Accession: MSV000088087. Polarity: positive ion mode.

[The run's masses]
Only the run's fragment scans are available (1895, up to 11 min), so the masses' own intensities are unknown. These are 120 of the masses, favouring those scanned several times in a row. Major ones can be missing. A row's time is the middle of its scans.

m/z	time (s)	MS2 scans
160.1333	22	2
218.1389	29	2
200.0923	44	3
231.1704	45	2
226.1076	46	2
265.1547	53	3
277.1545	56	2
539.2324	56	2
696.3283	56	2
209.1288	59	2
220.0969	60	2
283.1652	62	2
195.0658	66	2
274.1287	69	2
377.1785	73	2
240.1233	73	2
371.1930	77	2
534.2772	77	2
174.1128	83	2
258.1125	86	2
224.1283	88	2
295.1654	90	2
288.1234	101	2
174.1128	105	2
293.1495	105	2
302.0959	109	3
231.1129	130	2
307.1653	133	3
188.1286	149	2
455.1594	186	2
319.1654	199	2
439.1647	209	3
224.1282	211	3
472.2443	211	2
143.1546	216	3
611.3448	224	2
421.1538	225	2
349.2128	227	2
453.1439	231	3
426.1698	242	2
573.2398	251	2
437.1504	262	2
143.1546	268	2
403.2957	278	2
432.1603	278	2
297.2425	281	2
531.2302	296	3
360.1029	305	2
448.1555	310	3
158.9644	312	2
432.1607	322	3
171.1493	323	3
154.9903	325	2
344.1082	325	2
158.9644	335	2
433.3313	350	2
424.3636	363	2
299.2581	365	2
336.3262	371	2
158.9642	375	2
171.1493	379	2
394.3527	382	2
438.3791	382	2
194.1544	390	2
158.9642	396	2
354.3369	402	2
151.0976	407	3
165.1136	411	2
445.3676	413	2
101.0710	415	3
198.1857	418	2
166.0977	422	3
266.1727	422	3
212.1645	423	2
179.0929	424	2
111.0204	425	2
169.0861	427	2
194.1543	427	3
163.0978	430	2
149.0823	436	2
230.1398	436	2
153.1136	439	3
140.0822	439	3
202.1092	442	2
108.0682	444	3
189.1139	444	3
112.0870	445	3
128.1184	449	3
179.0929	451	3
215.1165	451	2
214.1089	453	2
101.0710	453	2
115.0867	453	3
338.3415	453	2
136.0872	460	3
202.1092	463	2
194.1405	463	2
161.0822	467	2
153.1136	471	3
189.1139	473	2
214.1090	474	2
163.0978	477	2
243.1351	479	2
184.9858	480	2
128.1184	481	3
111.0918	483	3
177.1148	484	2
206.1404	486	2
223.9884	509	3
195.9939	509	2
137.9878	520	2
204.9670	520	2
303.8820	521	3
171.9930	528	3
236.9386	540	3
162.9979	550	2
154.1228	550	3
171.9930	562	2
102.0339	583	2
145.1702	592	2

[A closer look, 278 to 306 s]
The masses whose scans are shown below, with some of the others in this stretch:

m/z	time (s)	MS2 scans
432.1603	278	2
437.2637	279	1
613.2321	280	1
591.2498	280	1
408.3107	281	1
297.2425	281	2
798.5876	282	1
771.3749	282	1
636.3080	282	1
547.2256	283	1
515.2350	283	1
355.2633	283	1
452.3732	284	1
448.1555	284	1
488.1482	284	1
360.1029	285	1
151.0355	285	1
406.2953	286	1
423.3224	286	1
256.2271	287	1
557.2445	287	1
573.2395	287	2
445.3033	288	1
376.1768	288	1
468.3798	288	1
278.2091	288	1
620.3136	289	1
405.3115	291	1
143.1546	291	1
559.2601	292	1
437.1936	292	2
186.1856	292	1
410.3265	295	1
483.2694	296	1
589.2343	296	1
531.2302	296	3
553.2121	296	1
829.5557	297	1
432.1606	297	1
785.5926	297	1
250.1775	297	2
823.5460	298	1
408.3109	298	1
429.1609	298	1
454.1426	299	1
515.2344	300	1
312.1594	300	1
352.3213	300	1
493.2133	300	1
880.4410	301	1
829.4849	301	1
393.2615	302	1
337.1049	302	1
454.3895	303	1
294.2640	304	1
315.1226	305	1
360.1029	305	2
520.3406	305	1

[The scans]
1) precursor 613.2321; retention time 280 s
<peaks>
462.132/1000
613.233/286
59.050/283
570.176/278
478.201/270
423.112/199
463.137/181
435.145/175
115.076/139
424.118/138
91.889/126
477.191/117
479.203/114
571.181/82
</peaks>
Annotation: Likely formula C33H35FN2O7 ([M+Na]+, ion C33H35FN2NaO7+). Another ion of the same compound would help confirm this.
Fragment ions: 59.050 C3H7O+; 115.076 C6H11O2+; 423.112 C24H17FN2NaO3+; 435.145 C25H23O7+; 477.191 C28H29O7+; 613.233 C33H35FN2NaO7+ (precursor)

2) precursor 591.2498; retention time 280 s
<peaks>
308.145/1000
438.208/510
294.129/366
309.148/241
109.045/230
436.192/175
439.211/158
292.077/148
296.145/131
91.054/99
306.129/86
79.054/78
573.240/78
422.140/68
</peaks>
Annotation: Comes out with scan 1, and together they fit one molecule, C33H35FN2O7, as [M+Na]+ there and [M+H]+ here. The ion is then C33H36FN2O7+.
Fragment ions: 79.054 C6H7+; 91.054 C7H7+; 109.045 C7H6F+; 422.140 C24H21FNO5+; 573.240 C33H34FN2O6+ (loss of H2O)

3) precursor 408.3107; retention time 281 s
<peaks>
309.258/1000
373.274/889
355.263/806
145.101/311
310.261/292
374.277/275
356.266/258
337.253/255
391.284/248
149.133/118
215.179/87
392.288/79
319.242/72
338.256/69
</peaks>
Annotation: C24H38O4, [M+NH4]+: 12-Ketolithocholic acid or an isomer (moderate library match). C12CCC(C(C)CCC(=O)O)C1(C)C(=O)CC1C2CCC2CC(O)CCC21C. Class: Lipids and lipid-like molecules > Steroids and steroid derivatives.
Fragment ions: 309.258 C23H33+; 337.253 C24H33O+; 355.263 C24H35O2+ (loss of 2 H2O + NH3); 373.274 C24H37O3+ (loss of H2O + NH3); 391.284 C24H39O4+ (loss of NH3)

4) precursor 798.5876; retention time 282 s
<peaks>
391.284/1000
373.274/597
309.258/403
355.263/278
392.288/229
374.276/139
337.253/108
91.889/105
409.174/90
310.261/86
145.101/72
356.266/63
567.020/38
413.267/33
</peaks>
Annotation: Elutes with scan 3, and together they fit one molecule, C24H38O4, as [M+NH4]+ there and [2M+NH4]+ here. [2M+NH4]+ of C24H38O4; best candidate, uncertain: 12-Ketolithocholic acid, CC(CCC(=O)O)C1CCC2C3CCC4CC(O)CCC4(C)C3CC(=O)C12C. Class: Steroids and steroid derivatives. Another ion of the same compound would help confirm this.
Fragment ions: 145.101 C11H13+; 309.258 C23H33+; 337.253 C24H33O+; 355.263 C24H35O2+; 373.274 C24H37O3+; 391.284 C24H39O4+

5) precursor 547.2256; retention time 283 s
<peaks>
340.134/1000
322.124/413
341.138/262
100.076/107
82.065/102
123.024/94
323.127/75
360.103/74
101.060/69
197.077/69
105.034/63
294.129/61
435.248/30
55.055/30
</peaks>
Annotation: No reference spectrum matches. No confident formula. By mass alone: 101.060 C5H9O2+, 100.076 C5H10NO+, 82.065 C5H8N+.

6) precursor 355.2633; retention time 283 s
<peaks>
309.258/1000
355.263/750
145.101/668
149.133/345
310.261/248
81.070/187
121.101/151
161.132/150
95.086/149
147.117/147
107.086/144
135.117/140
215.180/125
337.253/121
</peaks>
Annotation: Appears at about the same time as scan 3, and the two masses fit one molecule, C24H38O4, as [M+NH4]+ there and [M+H-2H2O]+ here. The ion is then C24H35O2+.
Fragment ions: 81.070 C6H9+; 95.086 C7H11+; 107.086 C8H11+; 121.101 C9H13+; 135.117 C10H15+; 145.101 C11H13+; 147.117 C11H15+; 149.133 C11H17+; 161.132 C12H17+; 215.180 C16H23+; 309.258 C23H33+ (loss of CH2O2); 337.253 C24H33O+ (loss of H2O); 355.263 C24H35O2+ (precursor)

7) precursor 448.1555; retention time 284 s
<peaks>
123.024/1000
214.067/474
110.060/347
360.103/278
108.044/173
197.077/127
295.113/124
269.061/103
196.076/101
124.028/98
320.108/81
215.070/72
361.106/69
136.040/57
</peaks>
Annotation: Ion formula probably C26H23FNO5+.
Fragment ions: 108.044 C6H6NO+; 110.060 C6H8NO+; 123.024 C7H4FO+; 136.040 C7H6NO2+; 197.077 C14H10F+; 214.067 C13H9FNO+

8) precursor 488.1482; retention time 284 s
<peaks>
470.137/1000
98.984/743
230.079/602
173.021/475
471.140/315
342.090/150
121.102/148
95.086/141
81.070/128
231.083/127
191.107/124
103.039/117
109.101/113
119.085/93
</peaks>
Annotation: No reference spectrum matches. Formula candidates: C19H32NNaO8PS+, score 0.22. Precursor loses H2O to 470.137, C6H10O4 to 342.090. By mass alone: 121.102 C9H13+, 119.085 C9H11+, 109.101 C8H13+, 103.039 C4H7O3+, 95.086 C7H11+, 81.070 C6H9+.

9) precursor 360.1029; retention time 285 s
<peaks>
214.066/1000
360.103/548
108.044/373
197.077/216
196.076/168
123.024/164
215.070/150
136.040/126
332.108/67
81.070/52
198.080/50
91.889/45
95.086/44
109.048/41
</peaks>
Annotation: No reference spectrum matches. No confident formula. By mass alone: 108.044 C6H6NO+, 81.070 C6H9+.

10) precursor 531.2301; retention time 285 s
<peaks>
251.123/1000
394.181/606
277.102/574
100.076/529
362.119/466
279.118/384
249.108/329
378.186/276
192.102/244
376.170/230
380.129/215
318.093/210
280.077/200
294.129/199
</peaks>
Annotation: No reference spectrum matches. No confident formula. By mass alone: 100.076 C5H10NO+.

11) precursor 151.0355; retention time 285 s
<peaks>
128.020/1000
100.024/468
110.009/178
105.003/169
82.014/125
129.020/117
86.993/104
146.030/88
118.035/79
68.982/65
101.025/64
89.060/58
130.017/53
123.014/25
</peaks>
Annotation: Reads as magnesium adduct ion (MgC5H7N2O2+).

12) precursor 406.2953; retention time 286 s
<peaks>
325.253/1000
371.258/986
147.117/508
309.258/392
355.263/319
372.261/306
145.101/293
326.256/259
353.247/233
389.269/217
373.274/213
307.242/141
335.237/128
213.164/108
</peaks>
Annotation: Composition C24H40NO4+; not identified further. Class: Steroids and steroid derivatives.
Fragment ions: 145.101 C11H13+; 147.117 C11H15+; 213.164 C16H21+; 307.242 C23H31+; 309.258 C23H33+; 325.253 C23H33O+; 335.237 C24H31O+; 353.247 C24H33O2+ (loss of 2 H2O + NH3); 371.258 C24H35O3+ (loss of H2O + NH3); 389.269 C24H37O4+ (loss of NH3)

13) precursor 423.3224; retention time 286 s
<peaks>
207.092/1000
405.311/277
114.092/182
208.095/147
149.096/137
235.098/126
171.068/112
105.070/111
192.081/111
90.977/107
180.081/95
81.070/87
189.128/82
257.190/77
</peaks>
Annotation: Ion formula probably C24H43N2O4+.

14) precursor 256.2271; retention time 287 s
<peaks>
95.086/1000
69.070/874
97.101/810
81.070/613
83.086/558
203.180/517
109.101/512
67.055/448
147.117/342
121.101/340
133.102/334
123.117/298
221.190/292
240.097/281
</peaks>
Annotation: Composition C15H30NO2+; not identified further.
Fragment ions: 67.055 C5H7+; 69.070 C5H9+; 81.070 C6H9+; 83.086 C6H11+; 95.086 C7H11+; 97.101 C7H13+; 109.101 C8H13+; 121.101 C9H13+; 123.117 C9H15+; 133.102 C10H13+; 203.180 C15H23+ (loss of 2 H2O + NH3); 221.190 C15H25O+ (loss of H2O + NH3)

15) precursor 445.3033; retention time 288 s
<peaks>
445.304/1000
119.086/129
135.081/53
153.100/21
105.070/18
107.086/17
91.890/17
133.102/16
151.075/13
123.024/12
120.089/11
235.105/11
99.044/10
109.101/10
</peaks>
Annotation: Ion formula probably C24H42N2NaO4+. Another ion of the same compound would help confirm this.
Fragment ions: 99.044 C5H7O2+; 105.070 C8H9+; 107.086 C8H11+; 109.101 C8H13+; 119.086 C9H11+; 133.102 C10H13+; 135.081 C9H11O+; 151.075 C9H11O2+; 153.100 C6H14N2NaO+; 235.105 C10H16N2NaO3+; 445.304 C24H42N2NaO4+ (precursor)

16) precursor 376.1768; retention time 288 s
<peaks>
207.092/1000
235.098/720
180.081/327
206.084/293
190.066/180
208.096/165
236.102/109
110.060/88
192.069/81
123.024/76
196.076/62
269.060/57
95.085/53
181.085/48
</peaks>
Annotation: Ion formula probably C21H22N5O2+.
Fragment ions: 95.085 C7H11+; 110.060 C6H8NO+; 180.081 C13H10N+; 190.066 C14H8N+; 196.076 C13H10NO+; 206.084 C14H10N2+•; 207.092 C14H11N2+; 235.098 C14H11N4+

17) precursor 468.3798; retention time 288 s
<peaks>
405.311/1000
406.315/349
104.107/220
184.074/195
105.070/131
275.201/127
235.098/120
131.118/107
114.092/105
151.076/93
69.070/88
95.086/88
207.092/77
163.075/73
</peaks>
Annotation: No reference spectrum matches. No confident formula. By mass alone: 151.076 C9H11O2+, 131.118 C6H15N2O+, 114.092 C6H12NO+, 105.070 C8H9+, 104.107 C5H14NO+, 95.086 C7H11+, 69.070 C5H9+.

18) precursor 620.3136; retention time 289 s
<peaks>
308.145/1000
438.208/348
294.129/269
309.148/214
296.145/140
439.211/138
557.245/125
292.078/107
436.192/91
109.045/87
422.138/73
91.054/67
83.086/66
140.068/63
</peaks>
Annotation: Likely formula C35H39FN2O6 ([M+NH4]+, ion C35H43FN3O6+).
Fragment ions: 83.086 C6H11+; 91.054 C7H7+; 109.045 C7H6F+; 292.078 C18H11FNO2+; 308.145 C20H19FNO+; 436.192 C26H27FNO4+; 557.245 C33H34FN2O5+

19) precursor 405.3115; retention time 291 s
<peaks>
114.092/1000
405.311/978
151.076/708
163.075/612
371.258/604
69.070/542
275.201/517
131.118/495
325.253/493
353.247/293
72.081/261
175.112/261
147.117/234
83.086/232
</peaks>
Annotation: Ion formula probably C24H41N2O3+. Another ion of the same compound would help confirm this.
Fragment ions: 69.070 C5H9+; 72.081 C4H10N+; 83.086 C6H11+; 114.092 C6H12NO+; 131.118 C6H15N2O+; 147.117 C11H15+; 151.076 C9H11O2+; 163.075 C10H11O2+; 175.112 C12H15O+; 275.201 C18H27O2+; 325.253 C23H33O+; 405.311 C24H41N2O3+ (precursor)

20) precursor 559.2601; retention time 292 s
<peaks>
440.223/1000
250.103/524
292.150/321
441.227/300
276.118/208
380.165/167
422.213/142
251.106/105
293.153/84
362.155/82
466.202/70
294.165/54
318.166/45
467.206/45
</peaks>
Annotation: Likely formula C33H35FN2O5 ([M+H]+, ion C33H36FN2O5+). Class: Pyrroles.
Fragment ions: 250.103 C17H13FN+; 276.118 C19H15FN+; 292.150 C20H19FN+; 294.165 C20H21FN+; 318.166 C22H21FN+; 466.202 C30H28NO4+ (loss of C3H8FNO)

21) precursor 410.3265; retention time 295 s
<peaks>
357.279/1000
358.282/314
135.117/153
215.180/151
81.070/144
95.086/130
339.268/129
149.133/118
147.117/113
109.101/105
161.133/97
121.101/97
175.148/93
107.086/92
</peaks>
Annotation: Neutral formula C24H40O4 ([M+NH4]+); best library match Deoxycholic acid, SMILES CC(CCC(=O)O)C1CCC2C3CCC4CC(O)CCC4(C)C3CC(O)C12C. Alternative with the same formula: ChenoDeoxyCholic acid (CC(CCC(=O)O)C1CCC2C3C(O)CC4CC(O)CCC4(C)C3CCC12C). Belongs to Lipids and lipid-like molecules > Steroids and steroid derivatives.
Fragment ions: 81.070 C6H9+; 95.086 C7H11+; 107.086 C8H11+; 109.101 C8H13+; 121.101 C9H13+; 135.117 C10H15+; 147.117 C11H15+; 149.133 C11H17+; 161.133 C12H17+; 175.148 C13H19+; 215.180 C16H23+; 339.268 C24H35O+; 357.279 C24H37O2+ (loss of 2 H2O + NH3)

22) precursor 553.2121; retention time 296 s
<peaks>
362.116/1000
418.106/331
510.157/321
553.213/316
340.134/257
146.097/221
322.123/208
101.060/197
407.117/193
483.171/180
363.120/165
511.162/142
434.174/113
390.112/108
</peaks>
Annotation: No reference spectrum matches. No confident formula. By mass alone: 146.097 C10H12N+, 101.060 C5H9O2+.

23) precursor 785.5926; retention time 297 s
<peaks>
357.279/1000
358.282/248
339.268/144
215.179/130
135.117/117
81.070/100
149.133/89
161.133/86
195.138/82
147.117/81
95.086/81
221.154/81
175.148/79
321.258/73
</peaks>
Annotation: Appears at about the same time as scan 21, and the two masses fit one molecule, C24H40O4, as [M+NH4]+ there and [2M+H]+ here. The ion is then C48H81O8+.
Fragment ions: 81.070 C6H9+; 95.086 C7H11+; 135.117 C10H15+; 147.117 C11H15+; 149.133 C11H17+; 161.133 C12H17+; 175.148 C13H19+; 195.138 C12H19O2+; 215.179 C16H23+; 221.154 C14H21O2+; 321.258 C24H33+; 339.268 C24H35O+; 357.279 C24H37O2+

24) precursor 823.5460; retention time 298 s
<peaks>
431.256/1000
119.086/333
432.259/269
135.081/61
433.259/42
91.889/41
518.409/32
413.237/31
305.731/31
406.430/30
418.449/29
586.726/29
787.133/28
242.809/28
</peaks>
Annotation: Elutes with scan 21, and together they fit one molecule, C24H40O4, as [M+NH4]+ there and [2M+K]+ here. From this scan alone: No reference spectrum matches. No confident formula. By mass alone: 135.081 C9H11O+, 119.086 C9H11+.

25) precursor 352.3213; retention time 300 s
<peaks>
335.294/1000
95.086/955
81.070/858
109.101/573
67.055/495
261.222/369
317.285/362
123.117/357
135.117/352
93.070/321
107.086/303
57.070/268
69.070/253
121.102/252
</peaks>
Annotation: Likely formula C22H38O2 ([M+NH4]+, ion C22H42NO2+). Class: Fatty Acyls.
Fragment ions: 57.070 C4H9+; 67.055 C5H7+; 69.070 C5H9+; 81.070 C6H9+; 93.070 C7H9+; 95.086 C7H11+; 107.086 C8H11+; 109.101 C8H13+; 121.102 C9H13+; 123.117 C9H15+; 135.117 C10H15+; 317.285 C22H37O+ (loss of H2O + NH3); 335.294 C22H39O2+ (loss of NH3)

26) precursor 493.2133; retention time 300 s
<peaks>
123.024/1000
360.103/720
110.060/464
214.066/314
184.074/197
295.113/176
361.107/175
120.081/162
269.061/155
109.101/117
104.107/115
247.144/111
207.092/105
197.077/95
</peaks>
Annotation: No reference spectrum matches. No confident formula. By mass alone: 120.081 C8H10N+, 110.060 C6H8NO+, 109.101 C8H13+, 104.107 C5H14NO+.

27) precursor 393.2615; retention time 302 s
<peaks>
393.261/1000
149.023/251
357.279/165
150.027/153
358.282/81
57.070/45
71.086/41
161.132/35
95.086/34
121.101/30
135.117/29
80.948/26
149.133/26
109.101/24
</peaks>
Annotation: Composition C21H38NaO5+; not identified further. Another ion of the same compound would help confirm this.

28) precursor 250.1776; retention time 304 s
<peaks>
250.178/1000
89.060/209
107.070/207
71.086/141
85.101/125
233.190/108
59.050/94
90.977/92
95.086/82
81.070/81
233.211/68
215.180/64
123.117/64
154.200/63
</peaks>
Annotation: Composition C13H25NNaO2+; not identified further. Another ion of the same compound would help confirm this.
Fragment ions: 59.050 C3H7O+; 71.086 C5H11+; 81.070 C6H9+; 85.101 C6H13+; 95.086 C7H11+; 123.117 C9H15+; 250.178 C13H25NNaO2+ (precursor)

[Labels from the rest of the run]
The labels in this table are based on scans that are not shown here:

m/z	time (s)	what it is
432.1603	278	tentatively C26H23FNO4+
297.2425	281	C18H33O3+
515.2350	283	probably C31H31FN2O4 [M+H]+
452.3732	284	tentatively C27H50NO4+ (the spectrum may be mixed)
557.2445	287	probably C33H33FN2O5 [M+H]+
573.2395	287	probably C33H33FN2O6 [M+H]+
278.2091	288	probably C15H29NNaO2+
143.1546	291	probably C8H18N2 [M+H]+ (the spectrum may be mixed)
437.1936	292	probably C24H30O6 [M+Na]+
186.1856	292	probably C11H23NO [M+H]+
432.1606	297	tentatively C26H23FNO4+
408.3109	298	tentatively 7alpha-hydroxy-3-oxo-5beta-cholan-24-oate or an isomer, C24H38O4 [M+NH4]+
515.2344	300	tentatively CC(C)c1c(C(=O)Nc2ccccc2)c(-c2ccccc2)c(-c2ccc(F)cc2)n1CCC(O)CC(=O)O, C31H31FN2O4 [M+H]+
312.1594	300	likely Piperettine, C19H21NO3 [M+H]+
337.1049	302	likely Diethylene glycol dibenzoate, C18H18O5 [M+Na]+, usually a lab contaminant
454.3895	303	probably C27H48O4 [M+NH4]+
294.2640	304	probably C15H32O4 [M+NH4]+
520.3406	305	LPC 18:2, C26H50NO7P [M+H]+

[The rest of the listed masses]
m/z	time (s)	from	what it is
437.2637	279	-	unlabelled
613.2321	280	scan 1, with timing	probably [M+Na]+ of the molecule that gives 591.2498 (C33H35FN2O7)
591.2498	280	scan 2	probably C33H35FN2O7 [M+H]+
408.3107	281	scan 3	tentatively 12-Ketolithocholic acid or an isomer, C24H38O4 [M+NH4]+
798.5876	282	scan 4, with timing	probably [2M+NH4]+ of the molecule that gives 408.3107 (tentatively 12-Ketolithocholic acid or an isomer)
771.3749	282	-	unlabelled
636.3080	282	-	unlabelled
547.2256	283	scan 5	unlabelled
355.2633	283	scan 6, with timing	probably [M+H-2H2O]+ of the molecule that gives 408.3107 (tentatively 12-Ketolithocholic acid or an isomer)
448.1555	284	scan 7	tentatively C26H23FNO5+
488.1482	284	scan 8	unlabelled
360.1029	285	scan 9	unlabelled
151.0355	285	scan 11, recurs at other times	probably a magnesium adduct ion (perhaps background, or a peak's tail)
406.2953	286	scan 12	C24H40NO4+
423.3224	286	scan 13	tentatively C24H43N2O4+
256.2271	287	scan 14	C15H30NO2+
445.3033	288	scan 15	tentatively C24H42N2NaO4+
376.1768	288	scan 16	tentatively C21H22N5O2+
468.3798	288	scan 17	unlabelled
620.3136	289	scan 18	probably C35H39FN2O6 [M+NH4]+
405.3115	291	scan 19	tentatively C24H41N2O3+
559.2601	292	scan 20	probably C33H35FN2O5 [M+H]+
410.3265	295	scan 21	putatively Deoxycholic acid or an isomer, C24H40O4 [M+NH4]+
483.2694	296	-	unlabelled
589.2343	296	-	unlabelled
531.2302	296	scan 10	unlabelled
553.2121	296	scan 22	unlabelled
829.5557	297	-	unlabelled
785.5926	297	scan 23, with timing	probably [2M+H]+ of the molecule that gives 410.3265 (putatively Deoxycholic acid or an isomer)
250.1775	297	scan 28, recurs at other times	probably C13H25NNaO2+ (perhaps background, or a peak's tail)
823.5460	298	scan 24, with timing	probably [2M+K]+ of the molecule that gives 410.3265 (putatively Deoxycholic acid or an isomer)
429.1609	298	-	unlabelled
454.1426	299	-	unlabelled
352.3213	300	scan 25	probably C22H38O2 [M+NH4]+
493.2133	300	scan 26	unlabelled
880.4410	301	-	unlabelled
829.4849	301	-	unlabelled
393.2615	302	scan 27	probably C21H38NaO5+
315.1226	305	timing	probably [M+H]+ of the molecule that gives 337.1049 (likely Diethylene glycol dibenzoate), usually a lab contaminant
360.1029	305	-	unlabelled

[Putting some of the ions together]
- At 280 s, 2 masses probably come from one molecule, C33H35FN2O7: 591.2498 [M+H]+ and 613.2321 [M+Na]+.
- At 281 s, 3 masses probably come from one molecule, tentatively 12-Ketolithocholic acid or an isomer (C24H38O4): 408.3107 [M+NH4]+, 355.2633 [M+H-2H2O]+ and 798.5876 [2M+NH4]+.
- At 295 s, 3 masses probably come from one molecule, putatively Deoxycholic acid or an isomer (C24H40O4): 410.3265 [M+NH4]+, 785.5926 [2M+H]+ and 823.5460 [2M+K]+.
- At 302 s, 2 masses probably come from one molecule, likely Diethylene glycol dibenzoate (C18H18O5), usually a lab contaminant: 337.1049 [M+Na]+ and 315.1226 [M+H]+.